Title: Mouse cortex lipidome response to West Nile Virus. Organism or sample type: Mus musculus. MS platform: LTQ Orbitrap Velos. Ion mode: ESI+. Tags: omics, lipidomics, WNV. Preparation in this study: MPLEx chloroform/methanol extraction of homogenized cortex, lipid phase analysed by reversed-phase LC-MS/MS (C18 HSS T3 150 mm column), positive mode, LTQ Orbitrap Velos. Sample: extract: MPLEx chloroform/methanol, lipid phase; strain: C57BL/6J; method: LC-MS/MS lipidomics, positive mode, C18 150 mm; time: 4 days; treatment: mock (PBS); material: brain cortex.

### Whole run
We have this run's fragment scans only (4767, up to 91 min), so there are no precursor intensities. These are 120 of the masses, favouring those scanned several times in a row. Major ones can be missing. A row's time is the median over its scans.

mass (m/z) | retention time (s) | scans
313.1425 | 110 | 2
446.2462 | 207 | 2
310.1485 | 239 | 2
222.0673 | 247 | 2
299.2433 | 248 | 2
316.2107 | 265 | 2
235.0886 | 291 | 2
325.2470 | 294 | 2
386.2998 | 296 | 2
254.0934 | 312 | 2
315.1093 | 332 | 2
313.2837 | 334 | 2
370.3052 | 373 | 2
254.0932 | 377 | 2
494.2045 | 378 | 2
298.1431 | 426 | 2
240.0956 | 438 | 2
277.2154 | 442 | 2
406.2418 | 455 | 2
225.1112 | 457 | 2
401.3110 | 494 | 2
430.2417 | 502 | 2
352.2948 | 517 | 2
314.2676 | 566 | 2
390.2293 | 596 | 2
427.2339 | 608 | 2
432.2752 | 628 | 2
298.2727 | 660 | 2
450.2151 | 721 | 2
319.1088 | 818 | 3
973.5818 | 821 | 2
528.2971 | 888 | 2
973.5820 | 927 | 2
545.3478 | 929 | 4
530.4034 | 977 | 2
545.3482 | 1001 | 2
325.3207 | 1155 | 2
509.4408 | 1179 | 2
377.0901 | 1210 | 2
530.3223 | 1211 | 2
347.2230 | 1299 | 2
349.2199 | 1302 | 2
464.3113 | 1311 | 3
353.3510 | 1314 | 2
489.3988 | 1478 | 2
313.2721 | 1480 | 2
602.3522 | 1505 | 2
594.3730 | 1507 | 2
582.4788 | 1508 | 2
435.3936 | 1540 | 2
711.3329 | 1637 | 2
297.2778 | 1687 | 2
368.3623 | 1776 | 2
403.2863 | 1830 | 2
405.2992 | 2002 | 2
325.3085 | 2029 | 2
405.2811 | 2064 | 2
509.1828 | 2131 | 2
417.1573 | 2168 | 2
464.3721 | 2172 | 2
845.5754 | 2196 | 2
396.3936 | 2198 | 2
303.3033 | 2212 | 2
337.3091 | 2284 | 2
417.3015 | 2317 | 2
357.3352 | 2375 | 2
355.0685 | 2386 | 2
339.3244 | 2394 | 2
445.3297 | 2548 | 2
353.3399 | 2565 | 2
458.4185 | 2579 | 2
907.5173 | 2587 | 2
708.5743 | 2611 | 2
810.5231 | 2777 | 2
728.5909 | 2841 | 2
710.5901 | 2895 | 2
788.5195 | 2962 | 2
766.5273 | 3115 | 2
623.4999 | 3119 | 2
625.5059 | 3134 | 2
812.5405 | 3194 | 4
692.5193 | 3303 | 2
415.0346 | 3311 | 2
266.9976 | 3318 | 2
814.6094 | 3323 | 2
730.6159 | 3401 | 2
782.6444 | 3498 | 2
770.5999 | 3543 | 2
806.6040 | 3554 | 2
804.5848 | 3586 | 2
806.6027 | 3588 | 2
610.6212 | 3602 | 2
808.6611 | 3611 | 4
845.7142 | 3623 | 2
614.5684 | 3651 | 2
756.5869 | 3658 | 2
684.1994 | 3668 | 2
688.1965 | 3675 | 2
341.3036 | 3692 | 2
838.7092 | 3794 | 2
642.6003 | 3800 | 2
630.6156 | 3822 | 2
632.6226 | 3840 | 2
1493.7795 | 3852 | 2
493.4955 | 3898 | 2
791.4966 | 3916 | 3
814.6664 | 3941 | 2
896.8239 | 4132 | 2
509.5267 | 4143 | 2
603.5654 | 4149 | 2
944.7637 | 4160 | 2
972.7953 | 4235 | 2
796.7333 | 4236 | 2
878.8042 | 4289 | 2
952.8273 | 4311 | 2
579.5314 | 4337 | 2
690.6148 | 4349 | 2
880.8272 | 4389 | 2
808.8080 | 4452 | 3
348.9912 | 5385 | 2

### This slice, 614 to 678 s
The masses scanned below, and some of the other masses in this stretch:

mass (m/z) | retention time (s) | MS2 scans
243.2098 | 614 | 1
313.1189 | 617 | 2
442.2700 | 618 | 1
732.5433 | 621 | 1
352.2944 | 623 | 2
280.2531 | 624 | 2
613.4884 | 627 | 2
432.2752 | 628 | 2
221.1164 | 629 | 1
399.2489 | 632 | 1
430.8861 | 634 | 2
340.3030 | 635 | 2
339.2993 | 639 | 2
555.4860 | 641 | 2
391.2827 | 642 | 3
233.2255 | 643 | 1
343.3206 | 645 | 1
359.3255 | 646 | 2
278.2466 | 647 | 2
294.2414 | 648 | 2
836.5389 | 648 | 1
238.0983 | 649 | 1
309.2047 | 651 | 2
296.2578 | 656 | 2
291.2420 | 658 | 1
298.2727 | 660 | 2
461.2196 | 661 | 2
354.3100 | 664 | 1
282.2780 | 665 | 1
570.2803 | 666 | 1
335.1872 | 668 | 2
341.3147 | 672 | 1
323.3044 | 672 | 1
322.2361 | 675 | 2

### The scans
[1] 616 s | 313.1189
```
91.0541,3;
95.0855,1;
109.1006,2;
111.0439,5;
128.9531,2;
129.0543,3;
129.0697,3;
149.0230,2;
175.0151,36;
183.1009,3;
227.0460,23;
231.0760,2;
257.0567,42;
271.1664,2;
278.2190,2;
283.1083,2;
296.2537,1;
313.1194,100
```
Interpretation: Tentative formulas, best first: C15H22O5P+ 0.43. Mass differences fit C4H8 to 257.0567. By mass alone: 129.0697 C10H9+, 129.0543 C6H9O3+, 111.0439 C6H7O2+, 91.0541 C7H7+.

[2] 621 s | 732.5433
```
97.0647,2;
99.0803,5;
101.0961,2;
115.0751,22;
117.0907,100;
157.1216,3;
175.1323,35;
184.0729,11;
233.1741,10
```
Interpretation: [M+NH4]+ of C36H74O13, probably PPG (12), CC(O)COC(C)COC(C)COC(C)COC(C)COC(C)COC(C)COC(C)COC(C)COC(C)COC(C)COC(C)CO. Confidence 0.88. Class: Organooxygen compounds.
Peak formulas, by exact mass: 233.1741 C12H25O4+; 175.1323 C9H19O3+; 117.0907 C6H13O2+; 115.0751 C6H11O2+; 99.0803 C6H11O+
Ranked candidates for C36H74O13 [M+NH4]+: PPG (12), CC(O)COC(C)COC(C)COC(C)COC(C)COC(C)COC(C)COC(C)COC(C)COC(C)COC(C)COC(C)CO, p=0.88; not listed, p=0.12

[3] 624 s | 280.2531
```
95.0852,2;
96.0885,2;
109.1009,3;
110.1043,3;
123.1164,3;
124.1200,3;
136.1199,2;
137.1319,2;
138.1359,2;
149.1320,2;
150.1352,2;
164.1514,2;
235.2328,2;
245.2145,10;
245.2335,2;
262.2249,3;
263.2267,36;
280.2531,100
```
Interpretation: Mass differences fit NH3 to 263.2267.

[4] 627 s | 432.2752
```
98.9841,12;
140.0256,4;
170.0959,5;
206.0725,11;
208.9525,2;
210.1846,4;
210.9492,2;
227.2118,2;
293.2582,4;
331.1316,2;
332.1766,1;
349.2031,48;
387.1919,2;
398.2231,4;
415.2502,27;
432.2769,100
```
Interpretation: Tentative formulas, best first: C25H39ClN3O+ 0.43. Mass differences fit NH3 to 415.2502. By mass alone: 170.0959 C12H12N+.

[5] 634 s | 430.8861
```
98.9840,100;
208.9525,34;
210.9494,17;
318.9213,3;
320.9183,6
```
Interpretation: Likely inorganic or metal-containing ion. Confidence 0.80.

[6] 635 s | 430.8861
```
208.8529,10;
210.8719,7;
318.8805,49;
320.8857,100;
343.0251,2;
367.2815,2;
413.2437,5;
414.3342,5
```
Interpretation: Likely inorganic or metal-containing ion. This scan alone may not settle the call. Confidence 0.78.

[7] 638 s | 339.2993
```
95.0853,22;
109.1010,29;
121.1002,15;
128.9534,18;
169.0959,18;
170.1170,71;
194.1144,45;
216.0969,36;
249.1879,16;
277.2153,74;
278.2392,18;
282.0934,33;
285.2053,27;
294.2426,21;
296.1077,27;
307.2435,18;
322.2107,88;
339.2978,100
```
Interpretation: Best ion formula, uncertain: C20H39N2O2+. This scan alone may not settle the call.

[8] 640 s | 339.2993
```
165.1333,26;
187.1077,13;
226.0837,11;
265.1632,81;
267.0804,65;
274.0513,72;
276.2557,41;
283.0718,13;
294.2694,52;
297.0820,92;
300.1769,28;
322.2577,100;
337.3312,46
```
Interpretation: Best ion formula, uncertain: C20H39N2O2+. This scan alone may not settle the call.

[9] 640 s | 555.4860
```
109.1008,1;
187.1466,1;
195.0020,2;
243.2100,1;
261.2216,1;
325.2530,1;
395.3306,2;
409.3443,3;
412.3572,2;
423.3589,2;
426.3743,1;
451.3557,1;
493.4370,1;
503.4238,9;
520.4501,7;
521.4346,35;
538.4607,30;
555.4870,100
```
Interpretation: Tentative formulas, best first: C36H63N2O2+ 0.87. The first would be C36H62N2O2 as [M+H]+. Under C36H63N2O2+: peaks explained: 538.4607 C36H60NO2+, 520.4501 C36H58NO+, 426.3743 C29H48NO+, 412.3572 C28H46NO+, 409.3443 C29H45O+, 395.3306 C28H43O+. Mass differences fit NH3 to 538.4607, H2O + NH3 to 520.4501.

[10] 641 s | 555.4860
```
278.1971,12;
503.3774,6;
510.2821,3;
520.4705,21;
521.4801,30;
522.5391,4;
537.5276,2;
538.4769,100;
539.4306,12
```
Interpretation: Best ion formula, uncertain: C36H63N2O2+. Another ion of the same compound would help confirm this.

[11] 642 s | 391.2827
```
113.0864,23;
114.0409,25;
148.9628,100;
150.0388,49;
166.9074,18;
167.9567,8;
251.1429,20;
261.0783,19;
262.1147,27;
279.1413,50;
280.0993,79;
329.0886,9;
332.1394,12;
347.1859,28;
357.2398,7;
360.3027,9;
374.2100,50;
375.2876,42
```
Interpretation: Best ion formula, uncertain: C24H39O4+. Much of the strong signal is not assigned to this ion.

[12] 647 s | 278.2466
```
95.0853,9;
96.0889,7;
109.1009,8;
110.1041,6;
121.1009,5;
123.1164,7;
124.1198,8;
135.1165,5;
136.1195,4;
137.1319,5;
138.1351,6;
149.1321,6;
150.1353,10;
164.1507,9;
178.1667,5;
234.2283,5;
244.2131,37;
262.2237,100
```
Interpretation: Ion formula C18H32NO+; adduct and structure open. This scan alone may not settle the call. Much of the strong signal is not assigned to this ion.

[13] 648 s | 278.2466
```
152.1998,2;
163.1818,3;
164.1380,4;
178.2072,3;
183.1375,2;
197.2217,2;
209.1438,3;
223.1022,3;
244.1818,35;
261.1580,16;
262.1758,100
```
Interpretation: Ion formula C18H32NO+; adduct and structure open. This scan alone may not settle the call. Much of the strong signal is not assigned to this ion.

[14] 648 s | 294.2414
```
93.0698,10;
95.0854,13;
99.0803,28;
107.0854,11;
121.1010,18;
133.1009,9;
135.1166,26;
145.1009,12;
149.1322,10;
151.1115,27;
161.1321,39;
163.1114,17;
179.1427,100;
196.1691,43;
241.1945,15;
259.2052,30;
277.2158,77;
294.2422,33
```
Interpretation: Ion formula C18H32NO2+; adduct and structure open. Confidence 0.99.
Peak formulas, by exact mass: 294.2422 C18H32NO2+ precursor; 277.2158 C18H29O2+ (loss of NH3); 259.2052 C18H27O+ (loss of H2O + NH3); 241.1945 C18H25+ (loss of 2 H2O + NH3); 196.1691 C12H22NO+ (loss of C6H10O); 179.1427 C12H19O+; 163.1114 C11H15O+; 161.1321 C12H17+; 151.1115 C10H15O+; 149.1322 C11H17+; 145.1009 C11H13+; 135.1166 C10H15+; 133.1009 C10H13+; 121.1010 C9H13+; 107.0854 C8H11+; 99.0803 C6H11O+; 95.0854 C7H11+; 93.0698 C7H9+

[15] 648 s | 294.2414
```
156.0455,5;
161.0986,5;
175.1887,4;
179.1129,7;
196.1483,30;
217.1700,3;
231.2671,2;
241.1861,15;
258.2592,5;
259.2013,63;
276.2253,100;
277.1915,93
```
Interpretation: Best ion formula, uncertain: C18H32NO2+. Much of the strong signal is not assigned to this ion.

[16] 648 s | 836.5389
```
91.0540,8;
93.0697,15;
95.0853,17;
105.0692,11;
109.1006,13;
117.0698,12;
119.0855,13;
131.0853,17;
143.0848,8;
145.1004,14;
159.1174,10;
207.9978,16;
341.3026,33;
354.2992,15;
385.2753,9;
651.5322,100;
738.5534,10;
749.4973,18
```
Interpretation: PS 40:6, C46H78NO10P, [M+H]+; phosphatidylserine by its class-specific fragments.
Peak formulas, by exact mass: 354.2992 C21H40NO3+; 159.1174 C12H15+; 145.1004 C11H13+; 143.0848 C11H11+; 131.0853 C10H11+; 119.0855 C9H11+; 117.0698 C9H9+; 109.1006 C8H13+; 105.0692 C8H9+; 95.0853 C7H11+; 93.0697 C7H9+; 91.0540 C7H7+

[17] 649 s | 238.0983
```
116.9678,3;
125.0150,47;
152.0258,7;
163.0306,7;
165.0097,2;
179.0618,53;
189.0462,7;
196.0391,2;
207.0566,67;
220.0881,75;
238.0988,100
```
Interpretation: Ketamine, C13H16ClNO, [M+H]+, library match (level 2). SMILES CNC1(c2ccccc2Cl)CCCCC1=O.
Peak formulas, by exact mass: 238.0988 C13H17ClNO+ precursor; 220.0881 C13H15ClN+ (loss of H2O); 207.0566 C12H12ClO+ (loss of CH5N); 189.0462 C12H10Cl+; 179.0618 C11H12Cl+ (loss of C2H5NO); 163.0306 C10H8Cl+ (loss of C3H9NO); 152.0258 C8H7ClN+ (loss of C5H10O); 125.0150 C7H6Cl+ chlorobenzyl

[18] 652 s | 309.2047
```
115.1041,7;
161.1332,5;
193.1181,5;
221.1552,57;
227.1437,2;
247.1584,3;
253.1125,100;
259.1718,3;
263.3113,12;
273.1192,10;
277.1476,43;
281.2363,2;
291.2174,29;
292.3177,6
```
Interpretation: Ion formula C18H29O4+; adduct and structure open. This scan alone may not settle the call. Much of the strong signal is not assigned to this ion.

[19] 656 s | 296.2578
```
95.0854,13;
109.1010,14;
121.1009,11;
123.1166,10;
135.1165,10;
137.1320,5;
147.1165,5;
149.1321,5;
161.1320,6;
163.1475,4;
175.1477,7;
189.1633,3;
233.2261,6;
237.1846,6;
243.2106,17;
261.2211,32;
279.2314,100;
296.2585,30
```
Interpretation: Ion formula C18H34NO2+; adduct and structure open. Confidence 1.00. Class: Fatty Acyls.
Peak formulas, by exact mass: 296.2585 C18H34NO2+ precursor; 279.2314 C18H31O2+ (loss of NH3); 261.2211 C18H29O+ (loss of H2O + NH3); 243.2106 C18H27+ (loss of 2 H2O + NH3); 237.1846 C15H25O2+ (loss of C3H9N); 233.2261 C17H29+ (loss of CH5NO2); 163.1475 C12H19+; 161.1320 C12H17+; 149.1321 C11H17+; 147.1165 C11H15+; 137.1320 C10H17+; 135.1165 C10H15+; 123.1166 C9H15+; 121.1009 C9H13+; 109.1010 C8H13+; 95.0854 C7H11+

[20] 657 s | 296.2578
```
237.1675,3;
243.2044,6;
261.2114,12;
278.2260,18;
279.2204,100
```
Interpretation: Ion formula C18H34NO2+; adduct and structure open. This scan alone may not settle the call.

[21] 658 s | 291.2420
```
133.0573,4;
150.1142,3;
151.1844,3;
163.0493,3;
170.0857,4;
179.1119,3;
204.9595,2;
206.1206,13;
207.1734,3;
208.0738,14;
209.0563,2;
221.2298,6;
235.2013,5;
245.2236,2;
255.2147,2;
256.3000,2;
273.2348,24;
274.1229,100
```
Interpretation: Ion formula C18H31N2O+; adduct and structure open. This scan alone may not settle the call. Much of the strong signal is not assigned to this ion.

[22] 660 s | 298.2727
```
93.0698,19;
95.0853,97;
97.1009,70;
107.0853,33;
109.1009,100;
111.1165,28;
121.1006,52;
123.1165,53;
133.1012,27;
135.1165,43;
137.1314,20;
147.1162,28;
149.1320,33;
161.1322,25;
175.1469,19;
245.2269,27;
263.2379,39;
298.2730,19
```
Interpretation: Ion formula C18H36NO2+; adduct and structure open. Confidence 1.00.
Peak formulas, by exact mass: 298.2730 C18H36NO2+ precursor; 245.2269 C18H29+ (loss of 2 H2O + NH3); 161.1322 C12H17+; 149.1320 C11H17+; 147.1162 C11H15+; 137.1314 C10H17+; 135.1165 C10H15+; 133.1012 C10H13+; 123.1165 C9H15+; 121.1006 C9H13+; 111.1165 C8H15+; 109.1009 C8H13+; 107.0853 C8H11+; 97.1009 C7H13+; 95.0853 C7H11+; 93.0698 C7H9+

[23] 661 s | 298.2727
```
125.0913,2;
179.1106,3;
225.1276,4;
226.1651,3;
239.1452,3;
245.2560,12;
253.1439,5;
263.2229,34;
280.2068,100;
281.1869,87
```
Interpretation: Ion formula C18H36NO2+; adduct and structure open. This scan alone may not settle the call. Much of the strong signal is not assigned to this ion.

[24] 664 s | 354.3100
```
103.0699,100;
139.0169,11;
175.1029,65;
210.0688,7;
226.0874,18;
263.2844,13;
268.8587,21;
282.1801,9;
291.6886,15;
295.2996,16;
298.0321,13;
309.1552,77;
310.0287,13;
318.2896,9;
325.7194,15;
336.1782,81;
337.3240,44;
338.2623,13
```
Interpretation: Best ion formula, uncertain: C20H40N3O2+. This scan alone may not settle the call. Much of the strong signal is not assigned to this ion.

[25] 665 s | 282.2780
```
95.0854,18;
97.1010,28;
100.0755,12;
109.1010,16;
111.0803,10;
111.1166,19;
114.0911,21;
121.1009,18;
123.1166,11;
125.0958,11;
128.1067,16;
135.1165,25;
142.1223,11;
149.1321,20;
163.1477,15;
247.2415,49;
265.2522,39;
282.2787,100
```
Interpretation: Tentatively the lipid FA 18:1 amide (C18H35NO, [M+H]+). Confidence 0.53.
Peak formulas, by exact mass: 282.2787 C18H36NO+ precursor; 265.2522 C18H33O+ (loss of NH3); 247.2415 C18H31+ (loss of H2O + NH3); 149.1321 C11H17+; 142.1223 C8H16NO+; 135.1165 C10H15+; 128.1067 C7H14NO+; 125.0958 C8H13O+; 123.1166 C9H15+; 121.1009 C9H13+; 114.0911 C6H12NO+; 111.1166 C8H15+; 111.0803 C7H11O+; 109.1010 C8H13+; 100.0755 C5H10NO+; 97.1010 C7H13+; 95.0854 C7H11+

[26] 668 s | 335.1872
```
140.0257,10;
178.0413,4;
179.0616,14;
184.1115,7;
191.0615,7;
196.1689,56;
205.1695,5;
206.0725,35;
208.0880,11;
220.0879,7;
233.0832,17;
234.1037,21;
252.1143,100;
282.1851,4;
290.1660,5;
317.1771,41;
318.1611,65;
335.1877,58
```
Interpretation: Ion C19H28ClN2O+, likely [M+H]+ of C19H27ClN2O; structure open. Confidence 0.88.
Peak formulas, by exact mass: 335.1877 C19H28ClN2O+ precursor; 318.1611 C19H25ClNO+ (loss of NH3); 317.1771 C19H26ClN2+ (loss of H2O); 290.1660 C18H25ClN+ (loss of CH3NO); 252.1143 C14H19ClNO+ (loss of C5H9N); 234.1037 C14H17ClN+; 233.0832 C13H14ClN2+; 220.0879 C13H15ClN+; 208.0880 C12H15ClN+; 206.0725 C12H13ClN+; 205.1695 C13H21N2+; 196.1689 C12H22NO+; 191.0615 C12H12Cl+; 184.1115 C13H14N+; 179.0616 C11H12Cl+; 178.0413 C10H9ClN+; 140.0257 C7H7ClN+

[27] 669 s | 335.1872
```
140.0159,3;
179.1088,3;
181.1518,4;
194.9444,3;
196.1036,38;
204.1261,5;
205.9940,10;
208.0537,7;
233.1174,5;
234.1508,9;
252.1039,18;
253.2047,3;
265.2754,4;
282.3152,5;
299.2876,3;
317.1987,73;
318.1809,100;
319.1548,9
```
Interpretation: Ion formula C19H28ClN2O+; adduct and structure open. This scan alone may not settle the call. Much of the strong signal is not assigned to this ion.

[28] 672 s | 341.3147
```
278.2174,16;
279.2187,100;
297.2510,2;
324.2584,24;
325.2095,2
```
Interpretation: Best ion formula, uncertain: C20H41N2O2+. Much of the strong signal is not assigned to this ion.

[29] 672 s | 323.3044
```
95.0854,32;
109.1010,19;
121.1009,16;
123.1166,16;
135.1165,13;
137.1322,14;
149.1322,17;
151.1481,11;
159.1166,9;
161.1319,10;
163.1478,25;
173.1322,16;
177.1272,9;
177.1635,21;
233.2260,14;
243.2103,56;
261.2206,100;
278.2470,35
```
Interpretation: Tentative formulas, best first: C20H39N2O+ 0.23. Mass differences fit C2H7N to 278.2470. By mass alone: 163.1478 C12H19+, 151.1481 C11H19+, 149.1322 C11H17+, 137.1322 C10H17+, 135.1165 C10H15+, 123.1166 C9H15+, 121.1009 C9H13+, 109.1010 C8H13+, 95.0854 C7H11+.

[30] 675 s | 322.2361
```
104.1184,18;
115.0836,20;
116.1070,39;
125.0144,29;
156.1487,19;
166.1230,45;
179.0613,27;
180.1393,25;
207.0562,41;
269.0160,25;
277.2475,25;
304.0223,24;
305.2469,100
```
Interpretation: Best ion formula, uncertain: C19H32NO3+.

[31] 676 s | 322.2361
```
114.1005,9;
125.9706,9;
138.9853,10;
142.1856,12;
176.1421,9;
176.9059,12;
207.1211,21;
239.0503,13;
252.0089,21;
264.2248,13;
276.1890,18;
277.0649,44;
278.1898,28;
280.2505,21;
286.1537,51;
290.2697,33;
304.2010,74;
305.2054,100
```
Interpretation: Best ion formula, uncertain: C19H32NO3+.

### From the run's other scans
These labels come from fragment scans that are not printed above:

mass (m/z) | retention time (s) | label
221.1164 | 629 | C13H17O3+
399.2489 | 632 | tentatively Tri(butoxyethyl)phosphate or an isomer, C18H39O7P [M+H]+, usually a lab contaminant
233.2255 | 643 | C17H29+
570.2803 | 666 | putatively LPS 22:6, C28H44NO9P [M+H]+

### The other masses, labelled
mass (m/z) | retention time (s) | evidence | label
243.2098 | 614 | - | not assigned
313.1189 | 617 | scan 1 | not assigned
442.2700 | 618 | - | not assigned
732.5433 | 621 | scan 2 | likely PPG (12), C36H74O13 [M+NH4]+, usually a lab contaminant
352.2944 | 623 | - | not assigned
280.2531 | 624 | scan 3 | not assigned
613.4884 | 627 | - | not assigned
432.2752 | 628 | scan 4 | not assigned
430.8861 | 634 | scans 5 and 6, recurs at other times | probably an inorganic or metal-containing ion (perhaps background, or a peak's tail)
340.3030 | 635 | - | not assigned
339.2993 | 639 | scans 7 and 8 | tentatively C20H39N2O2+
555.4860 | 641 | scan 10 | tentatively C36H63N2O2+
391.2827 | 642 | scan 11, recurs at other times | tentatively C24H39O4+ (the spectrum may be mixed) (perhaps background, or a peak's tail)
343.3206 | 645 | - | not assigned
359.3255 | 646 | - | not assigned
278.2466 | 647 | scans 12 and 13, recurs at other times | probably C18H32NO+ (the spectrum may be mixed) (perhaps background, or a peak's tail)
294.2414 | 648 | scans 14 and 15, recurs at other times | C18H32NO2+ (perhaps background, or a peak's tail)
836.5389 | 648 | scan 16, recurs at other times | PS 40:6, C46H78NO10P [M+H]+ (perhaps background, or a peak's tail)
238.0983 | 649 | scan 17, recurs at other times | putatively Ketamine, C13H16ClNO [M+H]+ (perhaps background, or a peak's tail)
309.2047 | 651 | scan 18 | probably C18H29O4+ (the spectrum may be mixed)
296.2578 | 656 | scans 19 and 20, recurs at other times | C18H34NO2+ (perhaps background, or a peak's tail)
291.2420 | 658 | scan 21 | probably C18H31N2O+ (the spectrum may be mixed)
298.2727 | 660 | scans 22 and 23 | C18H36NO2+
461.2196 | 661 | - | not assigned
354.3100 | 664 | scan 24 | tentatively C20H40N3O2+ (the spectrum may be mixed)
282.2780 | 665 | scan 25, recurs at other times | tentatively FA 18:1 amide, C18H35NO [M+H]+, usually a lab contaminant (perhaps background, or a peak's tail)
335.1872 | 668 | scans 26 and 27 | probably C19H27ClN2O [M+H]+
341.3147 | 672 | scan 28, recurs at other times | tentatively C20H41N2O2+ (the spectrum may be mixed) (perhaps background, or a peak's tail)
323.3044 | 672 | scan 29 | not assigned
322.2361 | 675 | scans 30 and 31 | tentatively C19H32NO3+